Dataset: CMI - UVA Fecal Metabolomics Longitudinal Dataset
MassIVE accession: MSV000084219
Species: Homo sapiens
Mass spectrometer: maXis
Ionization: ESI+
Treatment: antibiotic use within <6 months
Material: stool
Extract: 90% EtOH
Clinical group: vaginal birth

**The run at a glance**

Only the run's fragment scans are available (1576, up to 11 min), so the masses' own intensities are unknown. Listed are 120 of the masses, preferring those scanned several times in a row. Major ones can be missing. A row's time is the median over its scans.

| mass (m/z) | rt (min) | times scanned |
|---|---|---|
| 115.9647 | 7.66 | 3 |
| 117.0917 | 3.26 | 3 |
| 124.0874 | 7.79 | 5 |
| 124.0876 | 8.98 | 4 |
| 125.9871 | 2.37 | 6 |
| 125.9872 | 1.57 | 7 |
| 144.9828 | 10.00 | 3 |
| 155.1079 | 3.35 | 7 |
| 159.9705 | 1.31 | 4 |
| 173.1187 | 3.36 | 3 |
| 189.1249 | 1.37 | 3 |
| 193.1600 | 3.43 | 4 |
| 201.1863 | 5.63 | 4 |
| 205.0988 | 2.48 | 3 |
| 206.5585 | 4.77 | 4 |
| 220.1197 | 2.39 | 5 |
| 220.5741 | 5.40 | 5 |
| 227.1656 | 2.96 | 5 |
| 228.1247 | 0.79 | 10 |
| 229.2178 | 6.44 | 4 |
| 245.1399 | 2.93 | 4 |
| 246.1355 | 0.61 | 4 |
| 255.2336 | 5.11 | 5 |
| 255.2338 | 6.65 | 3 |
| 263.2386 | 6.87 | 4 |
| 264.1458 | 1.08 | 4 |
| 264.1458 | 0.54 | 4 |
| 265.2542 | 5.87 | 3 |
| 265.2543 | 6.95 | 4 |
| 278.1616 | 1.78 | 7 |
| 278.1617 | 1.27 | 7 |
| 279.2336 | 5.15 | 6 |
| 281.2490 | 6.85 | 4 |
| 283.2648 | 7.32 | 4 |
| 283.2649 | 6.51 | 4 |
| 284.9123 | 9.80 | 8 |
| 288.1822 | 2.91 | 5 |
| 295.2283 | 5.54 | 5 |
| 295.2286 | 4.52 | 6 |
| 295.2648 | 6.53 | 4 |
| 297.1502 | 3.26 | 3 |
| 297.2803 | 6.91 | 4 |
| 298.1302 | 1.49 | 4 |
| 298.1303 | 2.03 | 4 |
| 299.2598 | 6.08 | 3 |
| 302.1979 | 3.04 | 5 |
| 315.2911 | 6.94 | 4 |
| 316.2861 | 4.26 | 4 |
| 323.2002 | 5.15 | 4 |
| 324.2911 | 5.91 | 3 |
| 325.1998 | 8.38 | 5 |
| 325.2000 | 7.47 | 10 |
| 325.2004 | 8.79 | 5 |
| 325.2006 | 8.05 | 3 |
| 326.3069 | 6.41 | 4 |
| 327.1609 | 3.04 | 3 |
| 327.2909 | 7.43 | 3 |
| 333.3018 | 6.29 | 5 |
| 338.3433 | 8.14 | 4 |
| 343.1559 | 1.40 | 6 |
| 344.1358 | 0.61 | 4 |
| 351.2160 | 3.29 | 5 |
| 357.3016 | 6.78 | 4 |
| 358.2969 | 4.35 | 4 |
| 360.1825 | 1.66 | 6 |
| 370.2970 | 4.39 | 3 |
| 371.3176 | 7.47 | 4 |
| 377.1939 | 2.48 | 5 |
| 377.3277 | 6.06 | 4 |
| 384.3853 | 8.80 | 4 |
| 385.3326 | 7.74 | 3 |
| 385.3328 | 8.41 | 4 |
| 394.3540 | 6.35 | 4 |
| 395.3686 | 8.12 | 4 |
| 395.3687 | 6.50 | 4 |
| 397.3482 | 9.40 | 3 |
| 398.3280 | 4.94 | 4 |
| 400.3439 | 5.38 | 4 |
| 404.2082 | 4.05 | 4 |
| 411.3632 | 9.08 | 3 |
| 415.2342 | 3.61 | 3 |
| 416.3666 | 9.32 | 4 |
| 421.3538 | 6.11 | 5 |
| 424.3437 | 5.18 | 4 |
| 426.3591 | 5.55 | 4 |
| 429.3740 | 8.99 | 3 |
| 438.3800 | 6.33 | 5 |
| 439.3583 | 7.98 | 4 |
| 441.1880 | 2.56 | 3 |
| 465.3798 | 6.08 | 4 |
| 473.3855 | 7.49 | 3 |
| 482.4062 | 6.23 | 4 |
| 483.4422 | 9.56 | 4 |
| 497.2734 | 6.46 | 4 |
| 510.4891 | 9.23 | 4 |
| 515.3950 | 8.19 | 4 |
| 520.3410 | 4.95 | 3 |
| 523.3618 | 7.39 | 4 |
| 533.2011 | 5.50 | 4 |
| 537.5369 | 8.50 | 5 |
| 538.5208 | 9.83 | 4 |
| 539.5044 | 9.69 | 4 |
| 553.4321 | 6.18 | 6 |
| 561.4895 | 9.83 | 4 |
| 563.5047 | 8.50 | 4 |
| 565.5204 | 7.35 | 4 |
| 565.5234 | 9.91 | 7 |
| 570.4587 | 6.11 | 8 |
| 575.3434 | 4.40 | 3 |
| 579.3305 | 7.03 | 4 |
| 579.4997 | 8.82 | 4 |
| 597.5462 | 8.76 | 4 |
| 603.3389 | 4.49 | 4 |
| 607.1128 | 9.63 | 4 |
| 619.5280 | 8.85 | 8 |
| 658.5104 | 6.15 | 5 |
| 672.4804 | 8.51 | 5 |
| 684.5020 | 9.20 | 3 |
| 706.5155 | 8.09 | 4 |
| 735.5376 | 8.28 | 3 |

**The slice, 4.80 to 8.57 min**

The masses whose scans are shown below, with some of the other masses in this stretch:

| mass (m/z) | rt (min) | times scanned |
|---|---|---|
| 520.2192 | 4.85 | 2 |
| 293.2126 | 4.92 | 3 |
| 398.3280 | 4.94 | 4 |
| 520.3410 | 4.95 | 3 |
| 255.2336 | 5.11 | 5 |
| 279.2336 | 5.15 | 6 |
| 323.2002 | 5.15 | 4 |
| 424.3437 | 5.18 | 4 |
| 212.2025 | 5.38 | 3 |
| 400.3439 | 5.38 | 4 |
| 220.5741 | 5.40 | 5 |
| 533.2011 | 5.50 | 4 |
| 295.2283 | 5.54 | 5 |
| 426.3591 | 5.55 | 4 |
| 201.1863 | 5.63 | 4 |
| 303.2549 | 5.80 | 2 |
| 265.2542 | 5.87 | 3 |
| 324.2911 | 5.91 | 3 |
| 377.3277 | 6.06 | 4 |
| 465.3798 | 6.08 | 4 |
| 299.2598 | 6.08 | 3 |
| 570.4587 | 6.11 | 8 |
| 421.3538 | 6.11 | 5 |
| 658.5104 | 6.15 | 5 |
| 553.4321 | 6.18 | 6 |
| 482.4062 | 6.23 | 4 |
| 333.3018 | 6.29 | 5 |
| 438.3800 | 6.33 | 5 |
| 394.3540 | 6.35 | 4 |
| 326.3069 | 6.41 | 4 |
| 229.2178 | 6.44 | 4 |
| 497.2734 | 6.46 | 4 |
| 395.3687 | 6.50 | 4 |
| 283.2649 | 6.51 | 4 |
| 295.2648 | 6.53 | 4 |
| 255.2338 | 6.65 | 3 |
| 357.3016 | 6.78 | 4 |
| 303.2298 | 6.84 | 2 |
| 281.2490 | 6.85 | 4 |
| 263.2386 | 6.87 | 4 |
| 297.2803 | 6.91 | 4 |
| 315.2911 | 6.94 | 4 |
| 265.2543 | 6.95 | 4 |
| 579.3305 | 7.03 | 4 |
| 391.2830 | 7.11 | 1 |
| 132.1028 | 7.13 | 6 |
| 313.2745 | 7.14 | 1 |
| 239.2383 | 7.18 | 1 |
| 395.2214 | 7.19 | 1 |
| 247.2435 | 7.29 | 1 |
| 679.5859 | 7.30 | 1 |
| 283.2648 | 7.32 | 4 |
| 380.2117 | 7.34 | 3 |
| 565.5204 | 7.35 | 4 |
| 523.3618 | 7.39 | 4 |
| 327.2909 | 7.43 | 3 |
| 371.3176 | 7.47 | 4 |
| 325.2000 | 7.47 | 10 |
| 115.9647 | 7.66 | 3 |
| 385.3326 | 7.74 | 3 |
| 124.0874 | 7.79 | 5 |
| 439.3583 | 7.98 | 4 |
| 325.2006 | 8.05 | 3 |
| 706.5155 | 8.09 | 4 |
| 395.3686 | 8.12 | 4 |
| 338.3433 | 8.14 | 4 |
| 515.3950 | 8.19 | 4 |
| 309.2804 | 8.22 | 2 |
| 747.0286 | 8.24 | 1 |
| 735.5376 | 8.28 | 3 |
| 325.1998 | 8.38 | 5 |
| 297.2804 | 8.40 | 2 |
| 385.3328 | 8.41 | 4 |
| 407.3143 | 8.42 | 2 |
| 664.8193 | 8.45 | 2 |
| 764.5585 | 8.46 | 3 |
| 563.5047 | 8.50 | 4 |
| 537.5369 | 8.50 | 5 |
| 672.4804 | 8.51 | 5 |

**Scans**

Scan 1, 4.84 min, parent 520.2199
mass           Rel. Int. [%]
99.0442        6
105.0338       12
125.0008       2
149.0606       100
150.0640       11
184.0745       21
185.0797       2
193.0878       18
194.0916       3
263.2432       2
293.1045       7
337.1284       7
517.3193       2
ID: C26H34NO10+; most likely C26H30O10 as [M+NH4]+. No structure assigned. (p = 0.96). Class: Benzene and substituted derivatives.
Candidates for C26H30O10 [M+NH4]+, with the chance of each: 0.23 O=C(CCC(=O)OCCOCCOC(=O)c1ccccc1)OCCOCCOC(=O)c1ccccc1 (in silico) | 0.77 other

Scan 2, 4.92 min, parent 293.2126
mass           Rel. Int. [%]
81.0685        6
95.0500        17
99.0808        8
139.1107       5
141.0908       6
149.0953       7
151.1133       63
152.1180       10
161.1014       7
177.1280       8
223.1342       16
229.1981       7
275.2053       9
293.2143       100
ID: The ion is C18H29O3+. (p = 0.97).
Candidates for C18H28O3 [M+H]+, with the chance of each: 0.09 12,13(S)-EOTrE, CCC=CCC1OC1=CC=CCCCCCCCC(=O)O | 0.07 Mueggelone, CCC=CCC1OC1C=CC1CCCCCCCC(=O)O1 | 0.84 other

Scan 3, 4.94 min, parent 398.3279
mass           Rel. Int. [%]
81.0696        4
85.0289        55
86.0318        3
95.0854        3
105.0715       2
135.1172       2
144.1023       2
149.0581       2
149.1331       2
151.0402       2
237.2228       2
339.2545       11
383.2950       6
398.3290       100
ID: Fragments: 339.2545 C20H35O4+, 237.2228 C16H29O+, 95.0854 C7H11+, 85.0289 C4H5O2+, 81.0696 C6H9+. Lipid: CAR 16:1 (C23H43NO4, [M+H]+). The chain is known only by its carbons and double bonds.

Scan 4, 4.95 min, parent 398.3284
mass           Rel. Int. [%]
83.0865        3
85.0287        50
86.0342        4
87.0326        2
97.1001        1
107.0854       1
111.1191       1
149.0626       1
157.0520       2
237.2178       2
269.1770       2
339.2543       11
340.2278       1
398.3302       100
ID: Assigned ions: 339.2543 C20H35O4+, 85.0287 C4H5O2+, 83.0865 C6H11+. The ion is C23H44NO4+. (p = 0.99) Class: Fatty Acyls.

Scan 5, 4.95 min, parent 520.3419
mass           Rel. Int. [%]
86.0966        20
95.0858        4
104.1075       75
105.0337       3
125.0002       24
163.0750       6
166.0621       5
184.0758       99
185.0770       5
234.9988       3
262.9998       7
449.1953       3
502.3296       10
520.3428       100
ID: Peaks explained: 184.0758 C12H10NO+, 125.0002 C2H6O4P+, 104.1075 C5H14NO+, 86.0966 C5H12N+. Lipid: LPC 18:2 (C26H50NO7P, [M+H]+). The chain is known only by its carbons and double bonds.

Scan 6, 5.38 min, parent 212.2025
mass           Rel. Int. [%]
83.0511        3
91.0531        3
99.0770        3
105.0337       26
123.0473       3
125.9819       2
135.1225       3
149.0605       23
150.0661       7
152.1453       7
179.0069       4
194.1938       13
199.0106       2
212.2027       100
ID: Ion formula probably C13H26NO+. This scan alone may not settle the call.

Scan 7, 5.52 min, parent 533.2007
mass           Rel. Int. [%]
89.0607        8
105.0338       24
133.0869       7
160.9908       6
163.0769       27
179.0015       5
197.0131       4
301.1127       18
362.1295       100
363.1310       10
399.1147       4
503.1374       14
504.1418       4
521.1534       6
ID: By mass alone: 133.0869 C6H13O3+, 89.0607 C4H9O2+.

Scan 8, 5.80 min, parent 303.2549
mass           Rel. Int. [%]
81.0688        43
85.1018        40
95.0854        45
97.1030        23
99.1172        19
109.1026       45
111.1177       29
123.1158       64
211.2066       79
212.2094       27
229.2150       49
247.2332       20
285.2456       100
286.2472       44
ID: Mass differences fit H2O to 285.2456. Assigned ions: 211.2066 C14H27O+, 109.1026 C8H13+, 95.0854 C7H11+, 85.1018 C6H13+. Tentatively the lipid MG 14:0 (C17H34O4, [M+H]+).

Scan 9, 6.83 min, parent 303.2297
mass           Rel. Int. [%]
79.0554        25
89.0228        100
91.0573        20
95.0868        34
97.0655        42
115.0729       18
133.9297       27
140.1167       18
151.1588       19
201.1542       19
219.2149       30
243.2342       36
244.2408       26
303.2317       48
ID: Ion formula probably C18H32NaO2+. Another ion of the same compound would help confirm this. Much of the strong signal is not assigned to this ion.

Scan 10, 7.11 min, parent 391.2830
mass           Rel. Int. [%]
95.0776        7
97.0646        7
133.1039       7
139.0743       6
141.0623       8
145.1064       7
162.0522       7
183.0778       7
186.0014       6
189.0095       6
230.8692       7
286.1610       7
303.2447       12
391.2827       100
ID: Unknown.

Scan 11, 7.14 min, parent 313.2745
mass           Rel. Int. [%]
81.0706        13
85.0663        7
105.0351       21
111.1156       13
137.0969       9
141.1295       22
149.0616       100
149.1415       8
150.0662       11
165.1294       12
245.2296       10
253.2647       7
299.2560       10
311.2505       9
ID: The ion is C19H37O3+. This scan alone may not settle the call. Much of the strong signal is not assigned to this ion.

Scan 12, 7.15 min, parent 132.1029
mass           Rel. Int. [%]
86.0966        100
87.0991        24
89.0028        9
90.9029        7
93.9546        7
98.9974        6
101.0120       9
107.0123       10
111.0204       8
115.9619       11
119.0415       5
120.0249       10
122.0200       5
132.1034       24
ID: Mass differences fit CH2O2 to 86.0966. C6H14NO2+; most likely C6H13NO2 as [M+H]+. No structure assigned. (p = 0.93). Class: Carboxylic acids and derivatives. This scan alone may not settle the call.
Candidates for C6H13NO2 [M+H]+, with the chance of each: 0.47 Leucine, CC(C)CC(N)C(=O)O | 0.06 Isoleucine, CCC(C)C(N)C(=O)O | 0.47 other

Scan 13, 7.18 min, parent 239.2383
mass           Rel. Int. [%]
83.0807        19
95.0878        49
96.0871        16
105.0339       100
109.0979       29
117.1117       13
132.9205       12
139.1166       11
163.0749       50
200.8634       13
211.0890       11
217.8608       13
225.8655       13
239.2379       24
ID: Ion formula probably C16H31O+. Much of the strong signal is not assigned to this ion.

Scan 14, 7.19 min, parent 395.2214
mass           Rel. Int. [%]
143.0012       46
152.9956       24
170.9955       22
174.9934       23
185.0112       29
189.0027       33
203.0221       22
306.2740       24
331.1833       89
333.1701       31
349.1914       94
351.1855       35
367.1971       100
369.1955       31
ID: Reads as iron adduct ion (FeC17H38N3O2Na+). (p = 0.70)

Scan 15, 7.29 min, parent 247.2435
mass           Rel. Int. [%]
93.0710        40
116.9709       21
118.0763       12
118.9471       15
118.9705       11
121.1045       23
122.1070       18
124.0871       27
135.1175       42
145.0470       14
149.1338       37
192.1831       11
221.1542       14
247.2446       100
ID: The ion is C18H31+.

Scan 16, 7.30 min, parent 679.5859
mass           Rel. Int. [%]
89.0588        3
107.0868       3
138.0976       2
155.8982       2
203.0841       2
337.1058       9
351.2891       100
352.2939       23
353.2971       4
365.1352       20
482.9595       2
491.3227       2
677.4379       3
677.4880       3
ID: Ion formula probably C40H80NaO6+. Another ion of the same compound would help confirm this. (p = 0.52)

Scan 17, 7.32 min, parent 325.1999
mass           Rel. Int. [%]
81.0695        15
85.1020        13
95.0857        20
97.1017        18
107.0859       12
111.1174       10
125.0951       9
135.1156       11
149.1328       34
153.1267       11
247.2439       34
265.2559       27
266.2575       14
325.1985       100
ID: By mass alone: 149.1328 C11H17+, 107.0859 C8H11+, 97.1017 C7H13+, 95.0857 C7H11+, 85.1020 C6H13+.

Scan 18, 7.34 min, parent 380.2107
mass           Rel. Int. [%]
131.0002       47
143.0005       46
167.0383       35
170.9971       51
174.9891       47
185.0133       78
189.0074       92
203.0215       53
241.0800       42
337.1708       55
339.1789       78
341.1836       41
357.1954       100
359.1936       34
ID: Reads as metal adduct ion. (p = 0.67)

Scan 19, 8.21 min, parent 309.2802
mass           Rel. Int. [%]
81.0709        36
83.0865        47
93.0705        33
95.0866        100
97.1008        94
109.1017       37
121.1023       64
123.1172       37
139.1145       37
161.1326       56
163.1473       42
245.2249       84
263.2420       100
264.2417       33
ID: The ion is C20H37O2+. This scan alone may not settle the call.

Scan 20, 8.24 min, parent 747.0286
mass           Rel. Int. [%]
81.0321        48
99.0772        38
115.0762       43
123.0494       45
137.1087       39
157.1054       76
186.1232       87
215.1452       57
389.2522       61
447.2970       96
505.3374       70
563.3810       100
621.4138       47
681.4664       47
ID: By mass alone: 137.1087 C8H13N2+, 115.0762 C6H11O2+.

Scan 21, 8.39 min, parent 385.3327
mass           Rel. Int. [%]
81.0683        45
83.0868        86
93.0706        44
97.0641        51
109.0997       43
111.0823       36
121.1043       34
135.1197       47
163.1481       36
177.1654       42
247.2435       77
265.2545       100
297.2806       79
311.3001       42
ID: Tentatively the lipid MG 20:1 (C23H44O4, [M+H]+).

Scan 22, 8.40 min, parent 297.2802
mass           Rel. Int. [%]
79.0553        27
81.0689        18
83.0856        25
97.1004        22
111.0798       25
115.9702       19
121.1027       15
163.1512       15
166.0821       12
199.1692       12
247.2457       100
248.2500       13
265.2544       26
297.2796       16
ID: Mass differences fit CH4O to 265.2544. The ion is C19H37O2+. May be an in-source fragment.

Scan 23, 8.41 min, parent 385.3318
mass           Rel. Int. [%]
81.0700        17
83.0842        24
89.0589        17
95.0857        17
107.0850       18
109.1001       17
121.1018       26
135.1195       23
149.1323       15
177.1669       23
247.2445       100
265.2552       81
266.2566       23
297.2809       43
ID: Ion formula probably C23H45O4+. This scan alone may not settle the call.

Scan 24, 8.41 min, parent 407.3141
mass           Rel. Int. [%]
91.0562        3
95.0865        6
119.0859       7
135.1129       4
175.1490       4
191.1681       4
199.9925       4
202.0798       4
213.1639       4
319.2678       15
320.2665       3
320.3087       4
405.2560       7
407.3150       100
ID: Elutes with scan 21, and together they fit one molecule, C23H44O4, as [M+H]+ there and [M+Na]+ here. So this ion is probably C23H44NaO4+.

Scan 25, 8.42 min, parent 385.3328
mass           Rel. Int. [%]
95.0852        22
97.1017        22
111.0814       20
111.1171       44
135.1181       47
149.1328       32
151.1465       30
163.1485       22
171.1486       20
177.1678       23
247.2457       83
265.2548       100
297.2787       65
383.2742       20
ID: Ion formula probably C23H45O4+. This scan alone may not settle the call.

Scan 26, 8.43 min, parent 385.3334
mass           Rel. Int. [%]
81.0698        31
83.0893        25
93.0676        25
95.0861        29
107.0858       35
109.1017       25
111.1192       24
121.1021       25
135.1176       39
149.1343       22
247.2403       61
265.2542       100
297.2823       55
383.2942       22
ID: Peaks explained: 265.2542 C18H33O+, 135.1176 C10H15+. Tentatively the lipid MG 20:1 (C23H44O4, [M+H]+). Much of the strong signal is not assigned to this ion.

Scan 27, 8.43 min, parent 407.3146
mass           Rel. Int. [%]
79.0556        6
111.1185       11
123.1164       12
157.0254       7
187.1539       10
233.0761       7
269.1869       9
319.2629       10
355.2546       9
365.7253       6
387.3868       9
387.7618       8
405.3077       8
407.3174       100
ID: Comes out with scan 21, and together they fit one molecule, C23H44O4, as [M+H]+ there and [M+Na]+ here. The ion is then C23H44NaO4+.

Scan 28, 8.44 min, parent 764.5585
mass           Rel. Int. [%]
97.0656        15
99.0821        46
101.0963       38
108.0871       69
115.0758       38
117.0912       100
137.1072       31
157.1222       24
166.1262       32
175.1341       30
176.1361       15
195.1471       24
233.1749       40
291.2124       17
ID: By mass alone: 115.0758 C6H11O2+, 97.0656 C6H9O+.

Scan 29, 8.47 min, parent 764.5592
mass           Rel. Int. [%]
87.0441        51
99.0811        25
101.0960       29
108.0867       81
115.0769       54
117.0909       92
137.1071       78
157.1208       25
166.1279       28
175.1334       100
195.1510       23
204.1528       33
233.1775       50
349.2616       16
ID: By mass alone: 99.0811 C6H11O+, 87.0441 C4H7O2+.

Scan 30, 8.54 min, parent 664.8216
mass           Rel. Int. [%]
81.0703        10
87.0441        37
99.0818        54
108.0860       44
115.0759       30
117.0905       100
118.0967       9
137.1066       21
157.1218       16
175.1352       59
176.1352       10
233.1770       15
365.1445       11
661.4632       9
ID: By mass alone: 115.0759 C6H11O2+, 87.0441 C4H7O2+, 81.0703 C6H9+.

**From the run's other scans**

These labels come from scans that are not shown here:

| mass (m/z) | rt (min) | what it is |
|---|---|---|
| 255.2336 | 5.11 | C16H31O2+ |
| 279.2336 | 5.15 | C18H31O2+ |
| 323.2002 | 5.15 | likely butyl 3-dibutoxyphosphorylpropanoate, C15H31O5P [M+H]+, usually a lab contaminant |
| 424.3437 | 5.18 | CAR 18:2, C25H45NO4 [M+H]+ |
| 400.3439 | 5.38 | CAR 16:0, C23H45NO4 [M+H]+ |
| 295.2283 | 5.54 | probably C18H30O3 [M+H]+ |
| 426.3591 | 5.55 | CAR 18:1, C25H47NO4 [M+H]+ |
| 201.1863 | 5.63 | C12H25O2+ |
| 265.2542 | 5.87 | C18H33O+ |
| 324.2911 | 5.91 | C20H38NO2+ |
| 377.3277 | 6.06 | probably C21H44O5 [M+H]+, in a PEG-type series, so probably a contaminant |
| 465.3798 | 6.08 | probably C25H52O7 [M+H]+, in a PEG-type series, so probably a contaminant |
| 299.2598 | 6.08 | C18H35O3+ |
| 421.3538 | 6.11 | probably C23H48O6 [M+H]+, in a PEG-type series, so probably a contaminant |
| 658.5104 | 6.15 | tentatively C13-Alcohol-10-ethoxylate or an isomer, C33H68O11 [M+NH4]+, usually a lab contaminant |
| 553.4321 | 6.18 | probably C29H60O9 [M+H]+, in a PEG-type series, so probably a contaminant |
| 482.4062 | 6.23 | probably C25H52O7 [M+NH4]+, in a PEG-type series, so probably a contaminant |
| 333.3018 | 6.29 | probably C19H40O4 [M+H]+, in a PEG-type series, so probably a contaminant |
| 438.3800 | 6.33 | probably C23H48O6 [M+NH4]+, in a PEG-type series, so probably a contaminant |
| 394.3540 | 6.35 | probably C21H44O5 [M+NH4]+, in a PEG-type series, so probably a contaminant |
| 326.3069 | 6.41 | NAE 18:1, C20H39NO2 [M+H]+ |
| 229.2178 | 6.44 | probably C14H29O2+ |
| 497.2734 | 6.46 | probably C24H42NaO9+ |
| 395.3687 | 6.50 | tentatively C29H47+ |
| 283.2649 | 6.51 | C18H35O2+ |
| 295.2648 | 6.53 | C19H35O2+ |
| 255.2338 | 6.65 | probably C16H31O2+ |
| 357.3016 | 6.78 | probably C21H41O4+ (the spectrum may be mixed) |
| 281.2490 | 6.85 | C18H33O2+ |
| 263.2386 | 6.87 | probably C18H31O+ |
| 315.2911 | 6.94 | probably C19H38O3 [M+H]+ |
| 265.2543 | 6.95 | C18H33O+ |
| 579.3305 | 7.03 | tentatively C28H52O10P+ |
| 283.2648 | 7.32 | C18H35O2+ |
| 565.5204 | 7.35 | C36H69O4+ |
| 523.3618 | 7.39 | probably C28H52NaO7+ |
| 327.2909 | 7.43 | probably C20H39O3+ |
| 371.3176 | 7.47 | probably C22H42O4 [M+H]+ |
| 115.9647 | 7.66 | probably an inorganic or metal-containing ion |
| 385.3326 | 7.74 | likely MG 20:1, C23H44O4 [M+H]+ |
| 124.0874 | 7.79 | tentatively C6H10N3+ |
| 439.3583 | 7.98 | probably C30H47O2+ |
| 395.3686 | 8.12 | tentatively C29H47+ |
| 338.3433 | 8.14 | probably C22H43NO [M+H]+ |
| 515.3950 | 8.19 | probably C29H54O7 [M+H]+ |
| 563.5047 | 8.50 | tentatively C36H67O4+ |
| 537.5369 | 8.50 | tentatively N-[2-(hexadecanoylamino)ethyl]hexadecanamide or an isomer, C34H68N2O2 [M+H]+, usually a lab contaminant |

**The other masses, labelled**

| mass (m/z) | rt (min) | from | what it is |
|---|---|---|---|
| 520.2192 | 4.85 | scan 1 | probably C26H30O10 [M+NH4]+ |
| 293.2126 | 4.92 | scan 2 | C18H29O3+ |
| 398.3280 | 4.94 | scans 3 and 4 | CAR 16:1, C23H43NO4 [M+H]+ |
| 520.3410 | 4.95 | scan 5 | LPC 18:2, C26H50NO7P [M+H]+ |
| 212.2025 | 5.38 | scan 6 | tentatively C13H26NO+ |
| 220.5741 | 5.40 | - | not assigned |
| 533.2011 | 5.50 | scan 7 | not assigned |
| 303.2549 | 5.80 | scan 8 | tentatively MG 14:0, C17H34O4 [M+H]+ |
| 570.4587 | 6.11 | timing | probably [M+NH4]+ of the molecule that gives 553.4321 (C29H60O9), in a PEG-type series, so probably a contaminant |
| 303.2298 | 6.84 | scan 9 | tentatively C18H32NaO2+ (the spectrum may be mixed) |
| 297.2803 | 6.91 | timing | probably [M+H-H2O]+ of the molecule that gives 315.2911 (C19H38O3) |
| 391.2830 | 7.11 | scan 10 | not assigned |
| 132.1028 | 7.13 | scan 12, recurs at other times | probably C6H13NO2 [M+H]+ (perhaps background, or a peak's tail) |
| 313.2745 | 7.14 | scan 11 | probably C19H37O3+ (the spectrum may be mixed) |
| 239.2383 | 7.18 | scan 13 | tentatively C16H31O+ (the spectrum may be mixed) |
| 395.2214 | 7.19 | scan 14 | probably an iron adduct ion |
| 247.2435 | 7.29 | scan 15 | probably C18H31+ |
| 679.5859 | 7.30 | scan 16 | tentatively C40H80NaO6+ |
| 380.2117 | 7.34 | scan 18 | probably a metal adduct ion |
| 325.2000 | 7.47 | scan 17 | not assigned |
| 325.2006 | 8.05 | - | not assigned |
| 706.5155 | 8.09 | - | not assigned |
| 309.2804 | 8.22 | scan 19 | probably C20H37O2+ |
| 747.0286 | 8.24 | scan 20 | not assigned |
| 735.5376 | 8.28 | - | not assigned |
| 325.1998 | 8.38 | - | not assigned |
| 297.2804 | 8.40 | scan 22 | probably C19H37O2+ |
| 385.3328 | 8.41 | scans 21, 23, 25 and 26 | tentatively MG 20:1, C23H44O4 [M+H]+ |
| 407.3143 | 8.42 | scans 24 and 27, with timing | probably [M+Na]+ of the molecule that gives 385.3328 (tentatively MG 20:1) |
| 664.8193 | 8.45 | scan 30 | not assigned |
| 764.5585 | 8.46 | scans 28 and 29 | not assigned |
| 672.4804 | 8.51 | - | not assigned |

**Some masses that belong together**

- At 6.18 min, 2 masses probably come from one molecule, C29H60O9, in a PEG-type series, so probably a contaminant: 553.4321 [M+H]+ and 570.4587 [M+NH4]+.
- At 6.94 min, 2 masses probably come from one molecule, C19H38O3: 315.2911 [M+H]+ and 297.2803 [M+H-H2O]+.
- At 8.41 min, 2 masses probably come from one molecule, tentatively MG 20:1 (C23H44O4): 385.3328 [M+H]+ and 407.3143 [M+Na]+.